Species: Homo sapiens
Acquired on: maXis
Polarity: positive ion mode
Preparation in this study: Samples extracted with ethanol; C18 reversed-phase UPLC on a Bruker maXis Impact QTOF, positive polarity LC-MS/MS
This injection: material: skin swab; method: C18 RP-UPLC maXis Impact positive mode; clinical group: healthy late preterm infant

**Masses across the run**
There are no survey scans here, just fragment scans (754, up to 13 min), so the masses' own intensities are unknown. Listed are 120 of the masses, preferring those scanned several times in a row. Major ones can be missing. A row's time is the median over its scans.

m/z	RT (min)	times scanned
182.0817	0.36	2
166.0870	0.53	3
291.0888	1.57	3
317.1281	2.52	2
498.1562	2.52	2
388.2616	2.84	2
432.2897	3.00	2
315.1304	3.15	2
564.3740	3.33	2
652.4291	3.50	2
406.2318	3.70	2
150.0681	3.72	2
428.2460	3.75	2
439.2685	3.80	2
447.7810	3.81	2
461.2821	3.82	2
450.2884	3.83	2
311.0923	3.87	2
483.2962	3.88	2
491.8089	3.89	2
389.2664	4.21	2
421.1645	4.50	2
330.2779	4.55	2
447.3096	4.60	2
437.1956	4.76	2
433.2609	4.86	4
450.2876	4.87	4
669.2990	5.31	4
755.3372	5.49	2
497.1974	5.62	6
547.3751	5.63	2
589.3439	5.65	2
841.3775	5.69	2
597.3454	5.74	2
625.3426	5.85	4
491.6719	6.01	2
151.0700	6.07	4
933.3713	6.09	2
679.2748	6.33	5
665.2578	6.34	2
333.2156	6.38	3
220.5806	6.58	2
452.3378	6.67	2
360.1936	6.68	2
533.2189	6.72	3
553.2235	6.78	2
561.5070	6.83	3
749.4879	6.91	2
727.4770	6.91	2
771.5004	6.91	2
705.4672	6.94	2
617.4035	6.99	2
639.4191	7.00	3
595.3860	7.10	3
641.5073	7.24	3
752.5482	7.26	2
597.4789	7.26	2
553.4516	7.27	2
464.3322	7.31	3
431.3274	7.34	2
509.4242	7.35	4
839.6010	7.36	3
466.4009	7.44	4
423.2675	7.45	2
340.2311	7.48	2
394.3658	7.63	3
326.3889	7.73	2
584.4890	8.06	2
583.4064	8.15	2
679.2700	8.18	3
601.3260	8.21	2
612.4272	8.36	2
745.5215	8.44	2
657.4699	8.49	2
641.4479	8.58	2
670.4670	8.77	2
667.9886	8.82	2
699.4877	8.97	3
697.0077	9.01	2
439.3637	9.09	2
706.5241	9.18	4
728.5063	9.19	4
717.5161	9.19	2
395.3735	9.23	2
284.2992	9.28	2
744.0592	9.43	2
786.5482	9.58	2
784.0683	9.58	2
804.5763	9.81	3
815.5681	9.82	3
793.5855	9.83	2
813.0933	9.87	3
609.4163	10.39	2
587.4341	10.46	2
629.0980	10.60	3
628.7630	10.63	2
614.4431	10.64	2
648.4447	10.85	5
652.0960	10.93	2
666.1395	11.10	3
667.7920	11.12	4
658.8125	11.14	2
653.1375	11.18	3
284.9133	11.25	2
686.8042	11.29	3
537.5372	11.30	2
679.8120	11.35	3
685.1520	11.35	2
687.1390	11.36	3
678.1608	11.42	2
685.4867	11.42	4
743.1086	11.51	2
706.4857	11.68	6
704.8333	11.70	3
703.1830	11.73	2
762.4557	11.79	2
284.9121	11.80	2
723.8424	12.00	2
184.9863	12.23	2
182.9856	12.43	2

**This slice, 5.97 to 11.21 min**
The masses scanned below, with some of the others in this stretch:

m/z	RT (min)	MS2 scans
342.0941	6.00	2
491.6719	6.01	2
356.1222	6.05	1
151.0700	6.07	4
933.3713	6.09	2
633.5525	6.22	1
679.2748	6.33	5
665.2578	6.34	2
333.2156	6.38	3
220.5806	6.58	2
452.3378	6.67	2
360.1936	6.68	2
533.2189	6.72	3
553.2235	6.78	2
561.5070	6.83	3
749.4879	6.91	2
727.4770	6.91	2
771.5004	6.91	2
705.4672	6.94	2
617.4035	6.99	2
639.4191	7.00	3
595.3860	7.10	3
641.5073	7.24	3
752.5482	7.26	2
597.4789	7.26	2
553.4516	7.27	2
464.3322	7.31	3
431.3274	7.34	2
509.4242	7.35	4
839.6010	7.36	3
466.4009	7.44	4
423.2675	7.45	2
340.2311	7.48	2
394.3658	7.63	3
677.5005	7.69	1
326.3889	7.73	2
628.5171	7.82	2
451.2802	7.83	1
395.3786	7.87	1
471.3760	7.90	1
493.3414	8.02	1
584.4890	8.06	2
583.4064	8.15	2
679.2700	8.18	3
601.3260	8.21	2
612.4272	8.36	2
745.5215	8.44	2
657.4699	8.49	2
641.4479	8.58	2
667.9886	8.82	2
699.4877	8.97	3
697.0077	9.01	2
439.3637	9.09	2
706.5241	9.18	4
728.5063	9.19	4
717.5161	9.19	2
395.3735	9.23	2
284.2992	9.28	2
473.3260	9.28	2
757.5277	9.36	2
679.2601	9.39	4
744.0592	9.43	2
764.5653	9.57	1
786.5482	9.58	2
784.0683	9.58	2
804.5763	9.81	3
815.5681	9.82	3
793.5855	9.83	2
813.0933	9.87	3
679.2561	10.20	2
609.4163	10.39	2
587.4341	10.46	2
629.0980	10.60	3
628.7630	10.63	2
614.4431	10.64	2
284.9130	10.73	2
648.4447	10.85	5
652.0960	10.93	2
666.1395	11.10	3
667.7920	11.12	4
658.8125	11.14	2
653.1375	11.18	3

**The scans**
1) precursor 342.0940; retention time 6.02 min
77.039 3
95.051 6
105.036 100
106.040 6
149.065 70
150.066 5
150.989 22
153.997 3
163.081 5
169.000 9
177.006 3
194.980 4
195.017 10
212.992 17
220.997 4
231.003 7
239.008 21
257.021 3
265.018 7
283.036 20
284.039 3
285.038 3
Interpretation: Candidate ion formulas, none certain: C14H20N3O3S2+ 0.17.

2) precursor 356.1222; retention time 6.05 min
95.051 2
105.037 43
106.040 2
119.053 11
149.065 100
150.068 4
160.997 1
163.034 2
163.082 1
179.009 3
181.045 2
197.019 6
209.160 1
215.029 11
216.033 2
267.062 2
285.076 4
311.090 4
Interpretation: Candidate ion formulas, none certain: C16H20F2N3O2S+ 0.29.

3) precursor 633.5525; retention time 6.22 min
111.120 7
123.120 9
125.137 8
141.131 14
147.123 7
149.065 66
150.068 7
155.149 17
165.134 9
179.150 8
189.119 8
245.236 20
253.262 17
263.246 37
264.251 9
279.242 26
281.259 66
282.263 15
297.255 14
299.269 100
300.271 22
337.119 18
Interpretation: Unknown.

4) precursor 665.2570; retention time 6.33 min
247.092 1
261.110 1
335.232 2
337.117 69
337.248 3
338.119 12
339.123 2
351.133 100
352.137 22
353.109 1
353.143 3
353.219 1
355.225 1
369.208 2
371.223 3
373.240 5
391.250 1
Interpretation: Candidate ion formulas, none certain: C34H42NaO12+ 0.10.

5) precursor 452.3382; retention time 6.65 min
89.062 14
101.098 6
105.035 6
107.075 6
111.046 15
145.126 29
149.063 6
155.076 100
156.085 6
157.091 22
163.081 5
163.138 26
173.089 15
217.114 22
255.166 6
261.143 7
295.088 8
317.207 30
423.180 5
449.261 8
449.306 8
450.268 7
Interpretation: Small ions: 111.046 C6H7O2+, 101.098 C6H13O+.

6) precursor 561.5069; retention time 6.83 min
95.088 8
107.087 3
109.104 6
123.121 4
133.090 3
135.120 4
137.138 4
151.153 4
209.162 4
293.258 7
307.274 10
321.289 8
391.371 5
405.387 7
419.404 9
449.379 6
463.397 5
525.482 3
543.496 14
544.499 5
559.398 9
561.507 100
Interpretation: Precursor loses H2O to 543.496, 2 H2O to 525.482. Small ions: 107.087 C8H11+.

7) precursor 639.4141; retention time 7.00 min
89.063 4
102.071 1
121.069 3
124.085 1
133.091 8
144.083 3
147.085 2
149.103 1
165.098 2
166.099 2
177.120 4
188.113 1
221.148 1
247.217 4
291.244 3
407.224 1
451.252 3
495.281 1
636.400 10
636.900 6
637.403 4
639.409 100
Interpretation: Ion formula probably C33H60NaO10+. This scan alone may not settle the call.

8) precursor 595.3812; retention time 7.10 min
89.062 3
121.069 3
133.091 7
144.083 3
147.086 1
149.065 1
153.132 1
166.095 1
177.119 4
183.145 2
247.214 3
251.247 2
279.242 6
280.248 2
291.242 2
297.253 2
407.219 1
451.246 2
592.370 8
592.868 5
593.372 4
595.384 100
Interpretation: Ion formula probably C31H56NaO9+. This scan alone may not settle the call.

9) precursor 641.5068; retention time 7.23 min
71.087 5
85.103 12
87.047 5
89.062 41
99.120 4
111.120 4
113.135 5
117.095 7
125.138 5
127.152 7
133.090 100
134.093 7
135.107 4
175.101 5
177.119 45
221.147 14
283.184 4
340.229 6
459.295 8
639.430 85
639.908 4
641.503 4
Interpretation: Small ions: 85.103 C6H13+, 71.087 C5H11+.

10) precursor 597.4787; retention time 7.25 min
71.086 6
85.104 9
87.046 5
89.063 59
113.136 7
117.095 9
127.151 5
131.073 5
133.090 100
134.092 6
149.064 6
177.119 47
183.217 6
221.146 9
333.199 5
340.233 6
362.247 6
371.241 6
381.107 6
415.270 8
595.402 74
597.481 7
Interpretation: Small ions: 87.046 C4H7O2+, 71.086 C5H11+.

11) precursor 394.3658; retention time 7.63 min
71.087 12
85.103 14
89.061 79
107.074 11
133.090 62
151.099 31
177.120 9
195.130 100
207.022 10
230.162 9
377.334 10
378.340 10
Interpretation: Small ions: 89.061 C4H9O2+, 71.087 C5H11+.

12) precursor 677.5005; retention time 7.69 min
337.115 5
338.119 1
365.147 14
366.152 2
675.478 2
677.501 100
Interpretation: Ion formula probably C40H69O8+. Another ion of the same compound would help confirm this.

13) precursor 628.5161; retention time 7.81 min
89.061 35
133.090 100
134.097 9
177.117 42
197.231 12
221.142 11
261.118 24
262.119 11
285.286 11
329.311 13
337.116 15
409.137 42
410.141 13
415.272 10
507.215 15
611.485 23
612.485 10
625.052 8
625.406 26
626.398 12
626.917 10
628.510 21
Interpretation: Small ions: 89.061 C4H9O2+.

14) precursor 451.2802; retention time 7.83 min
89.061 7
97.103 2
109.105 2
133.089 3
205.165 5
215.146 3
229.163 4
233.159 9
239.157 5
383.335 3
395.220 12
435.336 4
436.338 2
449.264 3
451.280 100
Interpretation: Ion formula probably C27H40NaO4+. Another ion of the same compound would help confirm this.

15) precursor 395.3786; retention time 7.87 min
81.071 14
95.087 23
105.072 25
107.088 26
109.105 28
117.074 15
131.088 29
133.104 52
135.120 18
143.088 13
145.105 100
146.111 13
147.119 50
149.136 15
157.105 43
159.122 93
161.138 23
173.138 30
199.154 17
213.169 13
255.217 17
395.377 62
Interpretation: Small ions: 95.087 C7H11+, 81.071 C6H9+.

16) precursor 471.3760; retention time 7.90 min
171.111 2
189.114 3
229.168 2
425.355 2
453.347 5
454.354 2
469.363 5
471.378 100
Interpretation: Ion formula probably C29H52NaO3+. Another ion of the same compound would help confirm this.

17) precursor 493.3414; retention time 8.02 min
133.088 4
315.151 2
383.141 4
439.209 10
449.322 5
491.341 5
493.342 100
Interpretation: Ion formula probably C29H46N2NaO3+. Another ion of the same compound would help confirm this.

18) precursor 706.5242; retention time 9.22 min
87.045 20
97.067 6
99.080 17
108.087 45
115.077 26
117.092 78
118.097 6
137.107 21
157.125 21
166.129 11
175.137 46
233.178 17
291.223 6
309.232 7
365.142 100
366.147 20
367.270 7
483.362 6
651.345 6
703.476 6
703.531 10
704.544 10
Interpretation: Small ions: 115.077 C6H11O2+, 97.067 C6H9O+, 87.045 C4H7O2+.

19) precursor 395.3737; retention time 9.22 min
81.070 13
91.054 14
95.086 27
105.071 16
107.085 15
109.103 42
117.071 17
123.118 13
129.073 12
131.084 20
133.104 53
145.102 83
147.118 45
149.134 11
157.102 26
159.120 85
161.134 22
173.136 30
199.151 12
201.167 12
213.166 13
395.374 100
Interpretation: Small ions: 149.134 C11H17+, 123.118 C9H15+, 109.103 C8H13+.

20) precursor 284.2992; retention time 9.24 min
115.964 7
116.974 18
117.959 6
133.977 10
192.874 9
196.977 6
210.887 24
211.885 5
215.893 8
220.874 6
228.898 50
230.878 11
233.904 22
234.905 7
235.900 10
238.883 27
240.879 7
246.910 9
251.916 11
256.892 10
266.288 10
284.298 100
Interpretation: Likely inorganic or metal-containing ion. Estimated probability 0.80.

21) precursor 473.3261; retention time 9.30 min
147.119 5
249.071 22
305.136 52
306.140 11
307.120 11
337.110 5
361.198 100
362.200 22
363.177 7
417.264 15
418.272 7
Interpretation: Precursor loses C4H8 to 417.264. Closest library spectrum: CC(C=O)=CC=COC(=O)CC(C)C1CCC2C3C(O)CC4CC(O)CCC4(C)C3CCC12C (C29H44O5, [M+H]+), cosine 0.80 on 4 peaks; too weak to name it.

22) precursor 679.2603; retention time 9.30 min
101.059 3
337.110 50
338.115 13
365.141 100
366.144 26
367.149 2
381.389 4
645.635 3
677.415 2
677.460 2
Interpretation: Candidate ion formulas, none certain: C33H43O15+ 0.43.

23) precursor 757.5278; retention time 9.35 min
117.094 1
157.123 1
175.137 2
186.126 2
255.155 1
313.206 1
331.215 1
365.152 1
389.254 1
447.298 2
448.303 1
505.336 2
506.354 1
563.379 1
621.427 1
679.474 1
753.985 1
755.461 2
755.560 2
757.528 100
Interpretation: Ion formula probably C42H75N2NaO6P+. Another ion of the same compound would help confirm this. Estimated probability 0.85.
Peaks:
157.123 C9H17O2+
679.474 C36H69N2NaO6P+
757.528 C42H75N2NaO6P+ precursor

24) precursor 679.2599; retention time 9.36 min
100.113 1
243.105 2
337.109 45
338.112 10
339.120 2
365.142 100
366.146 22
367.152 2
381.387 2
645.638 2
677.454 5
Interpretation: Candidate ion formulas, none certain: C33H43O15+ 0.40.

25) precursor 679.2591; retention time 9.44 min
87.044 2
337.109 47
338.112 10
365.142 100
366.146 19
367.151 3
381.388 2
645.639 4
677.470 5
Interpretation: Candidate ion formulas, none certain: C33H43O15+ 0.33.

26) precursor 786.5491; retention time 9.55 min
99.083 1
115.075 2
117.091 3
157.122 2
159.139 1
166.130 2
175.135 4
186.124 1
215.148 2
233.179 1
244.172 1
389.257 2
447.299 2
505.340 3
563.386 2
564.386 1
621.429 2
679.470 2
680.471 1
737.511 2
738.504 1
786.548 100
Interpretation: A weak lead: PC O-36:6, C44H78NO7P, [M+Na]+. Another ion of the same compound would help confirm this. Estimated probability 0.57.
Peaks:
99.083 C6H11O+
115.075 C6H11O2+
117.091 C6H13O2+
157.122 C9H17O2+
159.139 C9H19O2+
186.124 C11H17NNa+
244.172 C16H22NO+
786.548 C44H78NNaO7P+ precursor

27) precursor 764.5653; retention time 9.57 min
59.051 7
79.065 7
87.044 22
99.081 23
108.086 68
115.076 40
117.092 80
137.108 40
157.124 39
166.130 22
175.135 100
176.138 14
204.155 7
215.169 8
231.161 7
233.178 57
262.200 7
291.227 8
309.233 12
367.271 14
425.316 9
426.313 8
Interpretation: Elutes with scan 26, and together they fit one molecule, C44H78NO7P, as [M+Na]+ there and [M+H]+ here. A weak lead: PC O-36:6, C44H78NO7P, [M+H]+. This scan alone may not settle the call. Estimated probability 0.62.
Peaks:
59.051 C3H7O+
87.044 C4H7O2+
99.081 C6H11O+
115.076 C6H11O2+
117.092 C6H13O2+
157.124 C9H17O2+
175.135 C9H19O3+
231.161 C12H23O4+
262.200 C13H28NO4+
425.316 C25H46O3P+
426.313 C24H45NO3P+

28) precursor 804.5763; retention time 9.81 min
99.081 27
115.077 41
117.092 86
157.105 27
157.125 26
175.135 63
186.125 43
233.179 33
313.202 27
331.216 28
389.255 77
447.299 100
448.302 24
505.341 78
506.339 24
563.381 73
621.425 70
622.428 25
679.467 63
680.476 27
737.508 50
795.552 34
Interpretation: Small ions: 157.125 C9H17O2+.

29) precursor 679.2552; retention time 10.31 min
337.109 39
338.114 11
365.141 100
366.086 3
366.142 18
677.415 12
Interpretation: Candidate ion formulas, none certain: C40H39O10+ 0.12.

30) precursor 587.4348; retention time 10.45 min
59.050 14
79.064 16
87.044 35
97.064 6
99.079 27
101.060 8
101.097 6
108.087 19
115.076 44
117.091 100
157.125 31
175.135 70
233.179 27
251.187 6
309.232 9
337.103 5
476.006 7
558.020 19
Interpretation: Small ions: 87.044 C4H7O2+, 59.050 C3H7O+.

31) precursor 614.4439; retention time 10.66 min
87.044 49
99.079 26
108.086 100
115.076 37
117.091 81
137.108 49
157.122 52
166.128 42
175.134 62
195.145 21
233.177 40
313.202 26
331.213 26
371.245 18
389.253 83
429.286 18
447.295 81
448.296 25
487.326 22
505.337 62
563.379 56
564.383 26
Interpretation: Small ions: 137.108 C8H13N2+, 87.044 C4H7O2+.

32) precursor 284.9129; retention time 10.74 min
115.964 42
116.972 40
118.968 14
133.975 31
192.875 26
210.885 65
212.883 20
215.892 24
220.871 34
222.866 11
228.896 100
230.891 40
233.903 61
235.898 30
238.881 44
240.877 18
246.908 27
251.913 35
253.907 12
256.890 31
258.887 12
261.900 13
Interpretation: Likely inorganic or metal-containing ion. Estimated probability 0.80.

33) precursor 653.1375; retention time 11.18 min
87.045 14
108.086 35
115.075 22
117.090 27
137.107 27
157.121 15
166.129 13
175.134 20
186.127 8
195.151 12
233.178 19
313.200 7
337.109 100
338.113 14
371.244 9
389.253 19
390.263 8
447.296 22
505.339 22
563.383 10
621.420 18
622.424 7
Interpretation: Small ions: 87.045 C4H7O2+.

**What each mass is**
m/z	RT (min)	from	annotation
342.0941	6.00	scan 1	unassigned
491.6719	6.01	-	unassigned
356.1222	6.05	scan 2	unassigned
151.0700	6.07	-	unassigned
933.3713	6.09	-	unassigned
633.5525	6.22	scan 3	unassigned
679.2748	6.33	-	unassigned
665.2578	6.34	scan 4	unassigned
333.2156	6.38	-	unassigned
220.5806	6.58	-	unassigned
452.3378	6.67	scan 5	unassigned
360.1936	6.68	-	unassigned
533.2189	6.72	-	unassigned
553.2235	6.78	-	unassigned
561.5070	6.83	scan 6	unassigned
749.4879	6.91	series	likely a PEG-type polymer or detergent, one of a series 44.026 Da apart in neutral mass
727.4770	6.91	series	likely a PEG-type polymer or detergent, one of a series 44.026 Da apart in neutral mass
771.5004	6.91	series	likely a PEG-type polymer or detergent, one of a series 44.026 Da apart in neutral mass
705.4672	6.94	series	likely a PEG-type polymer or detergent, one of a series 44.026 Da apart in neutral mass
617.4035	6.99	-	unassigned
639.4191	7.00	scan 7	tentatively C33H60NaO10+, in a PEG-type series, so probably a contaminant
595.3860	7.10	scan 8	tentatively C31H56NaO9+
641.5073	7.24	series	likely a PEG-type polymer or detergent, one of a series 44.026 Da apart in neutral mass
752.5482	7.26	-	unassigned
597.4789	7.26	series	likely a PEG-type polymer or detergent, one of a series 44.026 Da apart in neutral mass
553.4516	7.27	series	likely a PEG-type polymer or detergent, one of a series 44.026 Da apart in neutral mass
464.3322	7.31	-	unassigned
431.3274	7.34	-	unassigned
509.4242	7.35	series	likely a PEG-type polymer or detergent, one of a series 44.026 Da apart in neutral mass
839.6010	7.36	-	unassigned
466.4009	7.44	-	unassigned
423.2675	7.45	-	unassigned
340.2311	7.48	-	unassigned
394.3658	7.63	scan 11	unassigned
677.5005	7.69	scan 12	tentatively C40H69O8+
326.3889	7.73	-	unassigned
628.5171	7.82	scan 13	unassigned
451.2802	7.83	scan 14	tentatively C27H40NaO4+
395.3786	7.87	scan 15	unassigned
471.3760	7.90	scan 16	tentatively C29H52NaO3+
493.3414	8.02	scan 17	tentatively C29H46N2NaO3+
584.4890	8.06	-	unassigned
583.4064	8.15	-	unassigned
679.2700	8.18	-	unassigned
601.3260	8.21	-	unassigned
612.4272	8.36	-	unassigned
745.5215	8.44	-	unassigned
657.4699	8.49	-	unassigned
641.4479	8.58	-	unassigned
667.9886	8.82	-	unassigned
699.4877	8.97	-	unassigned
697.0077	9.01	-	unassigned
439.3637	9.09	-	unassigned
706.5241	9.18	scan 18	unassigned
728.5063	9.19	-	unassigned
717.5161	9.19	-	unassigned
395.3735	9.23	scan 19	unassigned
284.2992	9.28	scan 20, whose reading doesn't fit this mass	unassigned
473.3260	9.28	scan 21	unassigned
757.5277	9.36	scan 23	tentatively C42H75N2NaO6P+
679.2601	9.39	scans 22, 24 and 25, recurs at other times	unassigned (perhaps background, or a peak's tail)
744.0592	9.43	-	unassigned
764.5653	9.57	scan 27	tentatively PC O-36:6, C44H78NO7P [M+H]+
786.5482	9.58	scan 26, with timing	probably [M+Na]+ of the molecule that gives 764.5653 (tentatively PC O-36:6)
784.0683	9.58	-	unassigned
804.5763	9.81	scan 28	unassigned
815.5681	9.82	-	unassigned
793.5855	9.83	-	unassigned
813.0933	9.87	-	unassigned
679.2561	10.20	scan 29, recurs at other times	unassigned (perhaps background, or a peak's tail)
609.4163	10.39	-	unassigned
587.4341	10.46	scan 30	unassigned
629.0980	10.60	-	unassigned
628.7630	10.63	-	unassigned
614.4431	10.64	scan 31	unassigned
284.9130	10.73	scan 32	probably an inorganic or metal-containing ion
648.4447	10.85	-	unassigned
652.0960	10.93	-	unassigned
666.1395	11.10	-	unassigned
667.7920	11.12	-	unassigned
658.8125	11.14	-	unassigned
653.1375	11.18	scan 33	unassigned

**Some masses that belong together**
- At 9.57 min, 2 masses probably come from one molecule, tentatively PC O-36:6 (C44H78NO7P): 764.5653 [M+H]+ and 786.5482 [M+Na]+.